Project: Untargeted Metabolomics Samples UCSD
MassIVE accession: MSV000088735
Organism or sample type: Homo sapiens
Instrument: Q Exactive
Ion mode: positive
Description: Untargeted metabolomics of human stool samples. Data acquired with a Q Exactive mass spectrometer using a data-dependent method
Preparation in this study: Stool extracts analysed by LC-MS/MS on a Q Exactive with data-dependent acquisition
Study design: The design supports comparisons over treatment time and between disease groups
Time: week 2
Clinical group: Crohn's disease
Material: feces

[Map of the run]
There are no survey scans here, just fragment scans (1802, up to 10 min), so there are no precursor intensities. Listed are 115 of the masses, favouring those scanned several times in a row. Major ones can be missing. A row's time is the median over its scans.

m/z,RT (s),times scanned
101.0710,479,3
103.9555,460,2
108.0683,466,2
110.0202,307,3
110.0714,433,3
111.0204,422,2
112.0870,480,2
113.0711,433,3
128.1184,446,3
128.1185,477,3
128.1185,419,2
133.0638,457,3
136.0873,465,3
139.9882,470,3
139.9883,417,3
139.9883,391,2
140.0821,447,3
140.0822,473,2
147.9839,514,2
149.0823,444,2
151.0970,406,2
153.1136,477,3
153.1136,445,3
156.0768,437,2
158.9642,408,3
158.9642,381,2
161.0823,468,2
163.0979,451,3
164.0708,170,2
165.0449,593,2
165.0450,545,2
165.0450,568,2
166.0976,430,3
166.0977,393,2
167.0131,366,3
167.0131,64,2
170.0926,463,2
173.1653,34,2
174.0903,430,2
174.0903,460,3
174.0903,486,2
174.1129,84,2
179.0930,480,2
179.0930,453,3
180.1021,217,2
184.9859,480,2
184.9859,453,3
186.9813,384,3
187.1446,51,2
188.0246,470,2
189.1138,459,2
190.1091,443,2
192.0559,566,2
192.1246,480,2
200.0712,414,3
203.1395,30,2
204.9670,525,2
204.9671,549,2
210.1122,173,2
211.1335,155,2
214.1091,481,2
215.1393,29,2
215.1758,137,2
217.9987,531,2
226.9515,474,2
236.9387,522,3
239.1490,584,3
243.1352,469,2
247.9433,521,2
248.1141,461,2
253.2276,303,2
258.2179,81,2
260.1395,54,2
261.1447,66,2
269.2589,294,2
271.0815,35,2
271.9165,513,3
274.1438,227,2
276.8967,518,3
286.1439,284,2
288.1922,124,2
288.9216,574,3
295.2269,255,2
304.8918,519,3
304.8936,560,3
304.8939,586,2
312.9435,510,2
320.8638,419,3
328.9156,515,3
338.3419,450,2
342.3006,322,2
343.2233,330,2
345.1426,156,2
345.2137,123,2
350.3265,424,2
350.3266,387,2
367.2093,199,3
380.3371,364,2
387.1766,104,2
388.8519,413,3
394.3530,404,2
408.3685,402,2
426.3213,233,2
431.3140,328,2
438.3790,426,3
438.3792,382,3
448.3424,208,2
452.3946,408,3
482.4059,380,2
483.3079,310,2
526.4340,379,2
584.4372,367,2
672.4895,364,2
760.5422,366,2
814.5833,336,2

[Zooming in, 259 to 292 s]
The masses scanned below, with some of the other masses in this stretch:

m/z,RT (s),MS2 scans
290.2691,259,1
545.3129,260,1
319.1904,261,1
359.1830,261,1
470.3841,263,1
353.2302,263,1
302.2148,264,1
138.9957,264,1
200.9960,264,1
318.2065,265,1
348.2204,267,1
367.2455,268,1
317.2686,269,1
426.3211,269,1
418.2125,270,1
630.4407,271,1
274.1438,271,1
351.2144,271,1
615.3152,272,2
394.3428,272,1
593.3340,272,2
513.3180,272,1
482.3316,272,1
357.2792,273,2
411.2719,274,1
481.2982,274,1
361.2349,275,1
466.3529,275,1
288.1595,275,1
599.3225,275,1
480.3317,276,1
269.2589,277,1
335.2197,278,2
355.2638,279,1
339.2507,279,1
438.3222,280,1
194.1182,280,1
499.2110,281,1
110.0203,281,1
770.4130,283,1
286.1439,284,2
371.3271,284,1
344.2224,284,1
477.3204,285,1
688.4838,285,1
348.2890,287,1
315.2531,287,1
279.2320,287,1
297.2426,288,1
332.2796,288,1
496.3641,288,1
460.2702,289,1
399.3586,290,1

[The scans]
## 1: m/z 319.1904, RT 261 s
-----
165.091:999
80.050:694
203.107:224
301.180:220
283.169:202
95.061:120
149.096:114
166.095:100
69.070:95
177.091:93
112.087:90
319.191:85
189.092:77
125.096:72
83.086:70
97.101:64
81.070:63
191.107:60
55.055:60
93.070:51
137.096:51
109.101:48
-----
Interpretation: Likely formula C19H26O4 ([M+H]+, ion C19H27O4+). Estimated probability 0.82.
Chance of each structure for C19H26O4 [M+H]+:
Cc1c(C)c2c(c(C)c1O)C=CC(C)(CCCC(C)C(=O)O)O2 (in silico): 0.12
something else: 0.88
Peak assignments:
55.055 C4H7+
69.070 C5H9+
81.070 C6H9+
83.086 C6H11+
93.070 C7H9+
97.101 C7H13+
109.101 C8H13+
125.096 C8H13O+
137.096 C9H13O+
149.096 C10H13O+
165.091 C10H13O2+
177.091 C11H13O2+
189.092 C12H13O2+
191.107 C12H15O2+
203.107 C13H15O2+
283.169 C19H23O2+ loss of 2 H2O
301.180 C19H25O3+ loss of H2O
319.191 precursor

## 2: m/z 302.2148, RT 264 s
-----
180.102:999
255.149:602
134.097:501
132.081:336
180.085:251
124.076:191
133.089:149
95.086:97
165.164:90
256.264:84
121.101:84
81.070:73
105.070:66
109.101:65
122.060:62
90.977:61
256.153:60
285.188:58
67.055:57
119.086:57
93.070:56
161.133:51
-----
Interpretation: Ion formula probably C16H32NO2S+. This scan alone may not settle the call. Much of the strong signal is not assigned to this ion.

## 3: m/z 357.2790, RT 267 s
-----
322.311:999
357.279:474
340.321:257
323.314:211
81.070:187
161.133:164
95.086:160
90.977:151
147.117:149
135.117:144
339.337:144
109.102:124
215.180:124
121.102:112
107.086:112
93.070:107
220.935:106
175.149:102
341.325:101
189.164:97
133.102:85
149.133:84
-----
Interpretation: Ion formula C24H37O2+; adduct and structure open.

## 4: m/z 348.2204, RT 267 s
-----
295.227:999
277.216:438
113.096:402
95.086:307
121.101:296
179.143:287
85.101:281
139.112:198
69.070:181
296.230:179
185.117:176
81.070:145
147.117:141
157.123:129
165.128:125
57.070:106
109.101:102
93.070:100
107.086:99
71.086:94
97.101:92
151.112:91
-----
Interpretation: By mass alone: 157.123 C9H17O2+, 147.117 C11H15+, 139.112 C9H15O+, 121.101 C9H13+, 113.096 C7H13O+, 109.101 C8H13+, 107.086 C8H11+, 97.101 C7H13+, 95.086 C7H11+, 93.070 C7H9+, 85.101 C6H13+, 81.070 C6H9+, 71.086 C5H11+, 69.070 C5H9+, 57.070 C4H9+. Formula: undetermined. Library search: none.

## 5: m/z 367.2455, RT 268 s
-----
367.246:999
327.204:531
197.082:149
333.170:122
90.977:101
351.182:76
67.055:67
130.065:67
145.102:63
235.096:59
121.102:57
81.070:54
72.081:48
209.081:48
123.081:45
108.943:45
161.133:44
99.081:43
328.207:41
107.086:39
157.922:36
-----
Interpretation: Ion formula probably C19H36NaO5+. This ion alone may not settle the call.

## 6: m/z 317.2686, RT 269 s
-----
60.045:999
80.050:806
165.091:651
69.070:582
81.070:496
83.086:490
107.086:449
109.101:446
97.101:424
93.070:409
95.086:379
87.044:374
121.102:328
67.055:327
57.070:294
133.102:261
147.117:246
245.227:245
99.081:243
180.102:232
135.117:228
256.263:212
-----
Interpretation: By mass alone: 109.101 C8H13+, 107.086 C8H11+, 99.081 C6H11O+, 97.101 C7H13+, 95.086 C7H11+, 93.070 C7H9+, 87.044 C4H7O2+, 83.086 C6H11+, 81.070 C6H9+, 80.050 C5H6N+, 69.070 C5H9+, 67.055 C5H7+, 60.045 C2H6NO+, 57.070 C4H9+. Formula: undetermined. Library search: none.

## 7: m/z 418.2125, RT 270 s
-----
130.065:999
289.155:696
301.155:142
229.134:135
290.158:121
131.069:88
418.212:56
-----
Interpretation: Likely formula C25H27N3O3 ([M+H]+, ion C25H28N3O3+). Estimated probability 0.89.
Peak assignments:
130.065 C9H8N+
229.134 C14H17N2O+
289.155 C16H21N2O3+
301.155 C17H21N2O3+
418.212 precursor

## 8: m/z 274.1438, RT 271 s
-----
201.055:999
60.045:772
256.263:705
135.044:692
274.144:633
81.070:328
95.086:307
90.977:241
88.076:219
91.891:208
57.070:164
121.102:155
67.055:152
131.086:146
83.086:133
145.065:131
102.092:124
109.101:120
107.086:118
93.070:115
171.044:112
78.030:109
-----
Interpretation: Likely formula C16H19NO3 ([M+H]+, ion C16H20NO3+). Estimated probability 0.85.
Chance of each structure for C16H19NO3 [M+H]+:
Piperlonguminine, CC(C)CNC(=O)C=CC=Cc1ccc2c(c1)OCO2: 0.29
something else: 0.71
Peak assignments:
57.070 C4H9+
60.045 C2H6NO+
67.055 C5H7+
81.070 C6H9+
83.086 C6H11+
88.076 C4H10NO+
93.070 C7H9+
95.086 C7H11+
102.092 C5H12NO+
107.086 C8H11+
109.101 C8H13+
121.102 C9H13+
131.086 C10H11+
135.044 C8H7O2+
145.065 C10H9O+
171.044 C11H7O2+
201.055 C12H9O3+ loss of C4H11N
274.144 precursor

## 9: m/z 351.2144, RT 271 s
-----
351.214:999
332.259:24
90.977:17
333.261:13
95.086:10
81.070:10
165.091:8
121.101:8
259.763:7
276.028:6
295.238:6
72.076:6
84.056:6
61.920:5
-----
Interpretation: Ion formula probably C18H32NaO5+. This ion alone may not settle the call.

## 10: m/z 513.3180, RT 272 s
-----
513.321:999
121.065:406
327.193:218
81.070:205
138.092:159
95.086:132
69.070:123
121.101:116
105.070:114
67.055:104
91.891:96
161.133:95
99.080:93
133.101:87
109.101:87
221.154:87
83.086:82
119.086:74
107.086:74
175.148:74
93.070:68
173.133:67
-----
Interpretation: Ion formula probably C29H46NaO6+. This scan alone may not settle the call. Estimated probability 0.72.
Peak assignments:
67.055 C5H7+
69.070 C5H9+
81.070 C6H9+
83.086 C6H11+
93.070 C7H9+
95.086 C7H11+
99.080 C6H11O+
105.070 C8H9+
107.086 C8H11+
109.101 C8H13+
119.086 C9H11+
121.065 C8H9O+
121.101 C9H13+
133.101 C10H13+
161.133 C12H17+
173.133 C13H17+
175.148 C13H19+
221.154 C14H21O2+
327.193 C19H28NaO3+
513.321 precursor

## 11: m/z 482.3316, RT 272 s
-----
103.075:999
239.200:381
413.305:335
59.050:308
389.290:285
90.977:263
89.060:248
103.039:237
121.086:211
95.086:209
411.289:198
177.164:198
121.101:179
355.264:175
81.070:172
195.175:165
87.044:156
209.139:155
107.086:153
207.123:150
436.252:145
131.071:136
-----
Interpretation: By mass alone: 131.071 C6H11O3+, 121.101 C9H13+, 121.086 C5H13O3+, 107.086 C8H11+, 103.075 C5H11O2+, 103.039 C4H7O3+, 95.086 C7H11+, 89.060 C4H9O2+, 87.044 C4H7O2+, 81.070 C6H9+, 59.050 C3H7O+. Often a marker: 89.060 (polyethylene glycol unit); isomers are possible. Formula: undetermined. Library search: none.

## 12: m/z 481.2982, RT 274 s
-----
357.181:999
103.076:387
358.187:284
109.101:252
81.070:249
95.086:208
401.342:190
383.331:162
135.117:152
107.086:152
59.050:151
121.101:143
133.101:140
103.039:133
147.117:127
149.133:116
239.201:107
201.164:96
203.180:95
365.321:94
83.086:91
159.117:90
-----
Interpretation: Precursor loses SO3 to 401.342. By mass alone: 159.117 C12H15+, 149.133 C11H17+, 147.117 C11H15+, 135.117 C10H15+, 133.101 C10H13+, 121.101 C9H13+, 109.101 C8H13+, 107.086 C8H11+, 103.076 C5H11O2+, 103.039 C4H7O3+, 95.086 C7H11+, 83.086 C6H11+, 81.070 C6H9+, 59.050 C3H7O+. Formula: undetermined. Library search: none.

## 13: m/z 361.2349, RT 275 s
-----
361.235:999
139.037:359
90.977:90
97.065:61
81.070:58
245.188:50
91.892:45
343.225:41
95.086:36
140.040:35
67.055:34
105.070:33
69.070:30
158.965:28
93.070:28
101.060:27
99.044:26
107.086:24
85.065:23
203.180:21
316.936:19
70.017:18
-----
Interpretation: Likely formula C20H34O4 ([M+Na]+, ion C20H34NaO4+). Estimated probability 0.92.
Peak assignments:
67.055 C5H7+
69.070 C5H9+
81.070 C6H9+
85.065 C5H9O+
93.070 C7H9+
95.086 C7H11+
97.065 C6H9O+
99.044 C5H7O2+
101.060 C5H9O2+
105.070 C8H9+
107.086 C8H11+
139.037 C5H8NaO3+
203.180 C15H23+
245.188 C15H26NaO+
343.225 C20H32NaO3+ loss of H2O
361.235 precursor

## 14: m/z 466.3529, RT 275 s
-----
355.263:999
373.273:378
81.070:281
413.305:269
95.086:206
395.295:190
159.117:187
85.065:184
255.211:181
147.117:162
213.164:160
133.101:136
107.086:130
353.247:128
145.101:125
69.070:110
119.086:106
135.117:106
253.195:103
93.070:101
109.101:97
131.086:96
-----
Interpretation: Ion formula C27H48NO5+; adduct and structure open. Estimated probability 1.00. Likely class: Steroids and steroid derivatives.
Peak assignments:
69.070 C5H9+
81.070 C6H9+
85.065 C5H9O+
93.070 C7H9+
95.086 C7H11+
107.086 C8H11+
109.101 C8H13+
119.086 C9H11+
131.086 C10H11+
133.101 C10H13+
135.117 C10H15+
145.101 C11H13+
147.117 C11H15+
159.117 C12H15+
213.164 C16H21+
253.195 C19H25+
255.211 C19H27+
353.247 C24H33O2+
355.263 C24H35O2+
373.273 C24H37O3+
395.295 C27H39O2+
413.305 C27H41O3+ loss of 2 H2O + NH3

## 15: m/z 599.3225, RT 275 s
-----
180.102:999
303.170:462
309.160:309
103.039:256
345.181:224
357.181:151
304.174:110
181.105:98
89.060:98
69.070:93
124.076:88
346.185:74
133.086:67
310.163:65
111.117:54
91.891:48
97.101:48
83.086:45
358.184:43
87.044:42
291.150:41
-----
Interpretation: By mass alone: 133.086 C6H13O3+, 124.076 C7H10NO+, 111.117 C8H15+, 103.039 C4H7O3+, 89.060 C4H9O2+, 69.070 C5H9+. Formula: undetermined. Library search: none.

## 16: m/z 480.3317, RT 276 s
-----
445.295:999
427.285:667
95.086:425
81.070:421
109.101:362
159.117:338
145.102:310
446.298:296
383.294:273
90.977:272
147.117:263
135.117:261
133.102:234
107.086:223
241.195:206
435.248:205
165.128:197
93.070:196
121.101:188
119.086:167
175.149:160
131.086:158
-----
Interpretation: Likely formula C27H42O6 ([M+NH4]+, ion C27H46NO6+). Estimated probability 0.89. Likely class: Steroids and steroid derivatives.
Chance of each structure for C27H42O6 [M+NH4]+:
CCC1C(O)C2C3CCC(C(C)CC(C(=O)O)C(=O)O)C3(C)CCC2C2(C)CCC(=O)CC12: 0.15
something else: 0.85
Peak assignments:
81.070 C6H9+
93.070 C7H9+
95.086 C7H11+
107.086 C8H11+
109.101 C8H13+
119.086 C9H11+
121.101 C9H13+
131.086 C10H11+
133.102 C10H13+
135.117 C10H15+
145.102 C11H13+
147.117 C11H15+
159.117 C12H15+
165.128 C11H17O+
175.149 C13H19+
241.195 C18H25+
383.294 C26H39O2+
427.285 C27H39O4+ loss of 2 H2O + NH3
445.295 C27H41O5+ loss of H2O + NH3

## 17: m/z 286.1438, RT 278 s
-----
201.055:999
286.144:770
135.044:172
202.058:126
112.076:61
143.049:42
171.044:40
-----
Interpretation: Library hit: Piperine; C17H19NO3; [M+H]+; c12ccc(C=CC=CC(=O)N3CCCCC3)cc1OCO2. Compound class: Alkaloids and derivatives.
Peak assignments:
112.076 C6H10NO+
135.044 C8H7O2+
143.049 C10H7O+
171.044 C11H7O2+
201.055 C12H9O3+ loss of C5H11N
286.144 precursor

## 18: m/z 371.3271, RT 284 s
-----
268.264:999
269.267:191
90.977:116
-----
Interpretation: Ion formula C21H43N2O3+; adduct and structure open. Estimated probability 0.99.
Peak assignments:
268.264 C17H34NO+

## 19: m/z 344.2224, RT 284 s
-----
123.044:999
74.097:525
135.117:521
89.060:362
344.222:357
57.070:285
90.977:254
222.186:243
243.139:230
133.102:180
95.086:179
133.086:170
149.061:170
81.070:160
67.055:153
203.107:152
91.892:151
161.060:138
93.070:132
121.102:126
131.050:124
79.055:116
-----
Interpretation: Likely formula C21H29NO3 ([M+H]+, ion C21H30NO3+). Estimated probability 0.96.
Chance of each structure for C21H29NO3 [M+H]+:
CC(C)CNC(=O)C=CC=CCCCCC=Cc1ccc(O)c(O)c1 (in silico): 0.14
something else: 0.86
Peak assignments:
57.070 C4H9+
67.055 C5H7+
74.097 C4H12N+
79.055 C6H7+
81.070 C6H9+
93.070 C7H9+
95.086 C7H11+
121.102 C9H13+
123.044 C7H7O2+
131.050 C9H7O+
133.102 C10H13+
135.117 C10H15+
149.061 C9H9O2+
161.060 C10H9O2+
203.107 C13H15O2+
222.186 C14H24NO+
243.139 C16H19O2+
344.222 precursor

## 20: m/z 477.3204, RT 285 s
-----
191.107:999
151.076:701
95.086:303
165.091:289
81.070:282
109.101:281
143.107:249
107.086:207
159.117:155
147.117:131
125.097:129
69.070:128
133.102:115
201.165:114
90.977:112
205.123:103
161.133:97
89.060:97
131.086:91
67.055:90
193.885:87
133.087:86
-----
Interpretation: Ion formula C28H45O6+; adduct and structure open. Estimated probability 0.99.
Peak assignments:
67.055 C5H7+
69.070 C5H9+
81.070 C6H9+
95.086 C7H11+
107.086 C8H11+
109.101 C8H13+
125.097 C8H13O+
131.086 C10H11+
133.102 C10H13+
143.107 C8H15O2+
147.117 C11H15+
151.076 C9H11O2+
159.117 C12H15+
161.133 C12H17+
165.091 C10H13O2+
191.107 C12H15O2+
201.165 C15H21+
205.123 C13H17O2+

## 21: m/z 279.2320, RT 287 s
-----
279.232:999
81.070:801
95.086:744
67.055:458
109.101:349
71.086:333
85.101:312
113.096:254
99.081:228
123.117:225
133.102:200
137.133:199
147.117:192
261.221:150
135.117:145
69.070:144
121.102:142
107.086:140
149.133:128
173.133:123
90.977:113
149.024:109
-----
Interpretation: Ion formula C18H31O2+; adduct and structure open. Estimated probability 1.00.
Peak assignments:
67.055 C5H7+
69.070 C5H9+
71.086 C5H11+
81.070 C6H9+
85.101 C6H13+
95.086 C7H11+
99.081 C6H11O+
107.086 C8H11+
109.101 C8H13+
113.096 C7H13O+
121.102 C9H13+
123.117 C9H15+
133.102 C10H13+
135.117 C10H15+
137.133 C10H17+
147.117 C11H15+
149.133 C11H17+
261.221 C18H29O+ loss of H2O
279.232 precursor

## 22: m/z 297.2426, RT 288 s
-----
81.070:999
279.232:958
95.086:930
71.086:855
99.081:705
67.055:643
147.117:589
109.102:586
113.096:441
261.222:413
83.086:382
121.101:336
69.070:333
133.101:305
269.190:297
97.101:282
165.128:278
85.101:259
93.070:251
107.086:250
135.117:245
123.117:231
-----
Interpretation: Ion formula C18H33O3+; adduct and structure open. Estimated probability 1.00.
Peak assignments:
67.055 C5H7+
69.070 C5H9+
71.086 C5H11+
81.070 C6H9+
83.086 C6H11+
85.101 C6H13+
93.070 C7H9+
95.086 C7H11+
97.101 C7H13+
99.081 C6H11O+
107.086 C8H11+
109.102 C8H13+
113.096 C7H13O+
121.101 C9H13+
123.117 C9H15+
133.101 C10H13+
135.117 C10H15+
147.117 C11H15+
165.128 C11H17O+
261.222 C18H29O+ loss of 2 H2O
279.232 C18H31O2+ loss of H2O

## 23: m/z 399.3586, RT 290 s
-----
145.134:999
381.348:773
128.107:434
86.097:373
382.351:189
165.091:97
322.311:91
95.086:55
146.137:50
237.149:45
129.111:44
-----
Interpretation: Likely formula C23H46N2O3 ([M+H]+, ion C23H47N2O3+). Estimated probability 0.98.
Peak assignments:
86.097 C5H12N+
95.086 C7H11+
128.107 C7H14NO+
145.134 C7H17N2O+
165.091 C10H13O2+
322.311 C21H40NO+ loss of C2H7NO2
381.348 C23H45N2O2+ loss of H2O

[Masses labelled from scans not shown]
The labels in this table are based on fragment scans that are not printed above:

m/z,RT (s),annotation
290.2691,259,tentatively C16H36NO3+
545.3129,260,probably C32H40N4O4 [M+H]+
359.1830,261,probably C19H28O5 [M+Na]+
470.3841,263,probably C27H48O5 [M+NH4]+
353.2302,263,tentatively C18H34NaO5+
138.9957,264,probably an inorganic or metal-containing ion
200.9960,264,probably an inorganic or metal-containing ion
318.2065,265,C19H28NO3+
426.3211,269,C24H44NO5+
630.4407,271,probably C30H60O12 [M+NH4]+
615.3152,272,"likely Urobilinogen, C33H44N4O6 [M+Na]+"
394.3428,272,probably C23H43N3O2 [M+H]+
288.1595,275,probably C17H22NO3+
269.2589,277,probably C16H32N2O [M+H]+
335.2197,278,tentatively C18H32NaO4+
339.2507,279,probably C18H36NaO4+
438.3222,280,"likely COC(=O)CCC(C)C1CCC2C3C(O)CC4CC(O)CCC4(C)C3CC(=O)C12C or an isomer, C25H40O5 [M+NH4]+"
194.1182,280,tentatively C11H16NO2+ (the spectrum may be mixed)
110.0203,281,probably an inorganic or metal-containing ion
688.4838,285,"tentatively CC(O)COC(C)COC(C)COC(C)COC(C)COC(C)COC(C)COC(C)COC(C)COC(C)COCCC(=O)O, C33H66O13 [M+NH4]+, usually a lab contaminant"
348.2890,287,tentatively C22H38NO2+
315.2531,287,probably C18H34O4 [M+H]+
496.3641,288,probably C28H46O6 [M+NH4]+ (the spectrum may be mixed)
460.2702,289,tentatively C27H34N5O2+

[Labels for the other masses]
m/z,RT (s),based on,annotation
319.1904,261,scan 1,probably C19H26O4 [M+H]+
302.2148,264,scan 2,tentatively C16H32NO2S+ (the spectrum may be mixed)
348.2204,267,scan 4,unknown
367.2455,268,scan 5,tentatively C19H36NaO5+
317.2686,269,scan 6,unknown
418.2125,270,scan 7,probably C25H27N3O3 [M+H]+
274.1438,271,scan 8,probably C16H19NO3 [M+H]+
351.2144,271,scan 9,tentatively C18H32NaO5+
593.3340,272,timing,probably [M+H]+ of the molecule that gives 615.3152 (likely Urobilinogen)
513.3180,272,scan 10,tentatively C29H46NaO6+
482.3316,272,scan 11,unknown
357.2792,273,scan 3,probably C24H37O2+
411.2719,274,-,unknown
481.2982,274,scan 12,unknown
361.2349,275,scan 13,probably C20H34O4 [M+Na]+
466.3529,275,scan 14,C27H48NO5+
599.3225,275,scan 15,unknown
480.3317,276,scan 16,probably C27H42O6 [M+NH4]+
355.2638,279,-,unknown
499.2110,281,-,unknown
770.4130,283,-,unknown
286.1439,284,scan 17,"putatively Piperine, C17H19NO3 [M+H]+"
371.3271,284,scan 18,C21H43N2O3+
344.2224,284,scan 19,probably C21H29NO3 [M+H]+
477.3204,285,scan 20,C28H45O6+
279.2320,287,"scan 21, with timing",probably [M+H-2H2O]+ of the molecule that gives 315.2531 (C18H34O4)
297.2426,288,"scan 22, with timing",probably [M+H-H2O]+ of the molecule that gives 315.2531 (C18H34O4)
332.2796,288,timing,probably [M+NH4]+ of the molecule that gives 315.2531 (C18H34O4)
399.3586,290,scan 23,probably C23H46N2O3 [M+H]+

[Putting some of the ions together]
- At 272 s, 2 masses probably come from one molecule, likely Urobilinogen (C33H44N4O6): 615.3152 [M+Na]+ and 593.3340 [M+H]+.
- At 287 s, 4 masses probably come from one molecule, C18H34O4: 315.2531 [M+H]+, 332.2796 [M+NH4]+, 297.2426 [M+H-H2O]+ and 279.2320 [M+H-2H2O]+.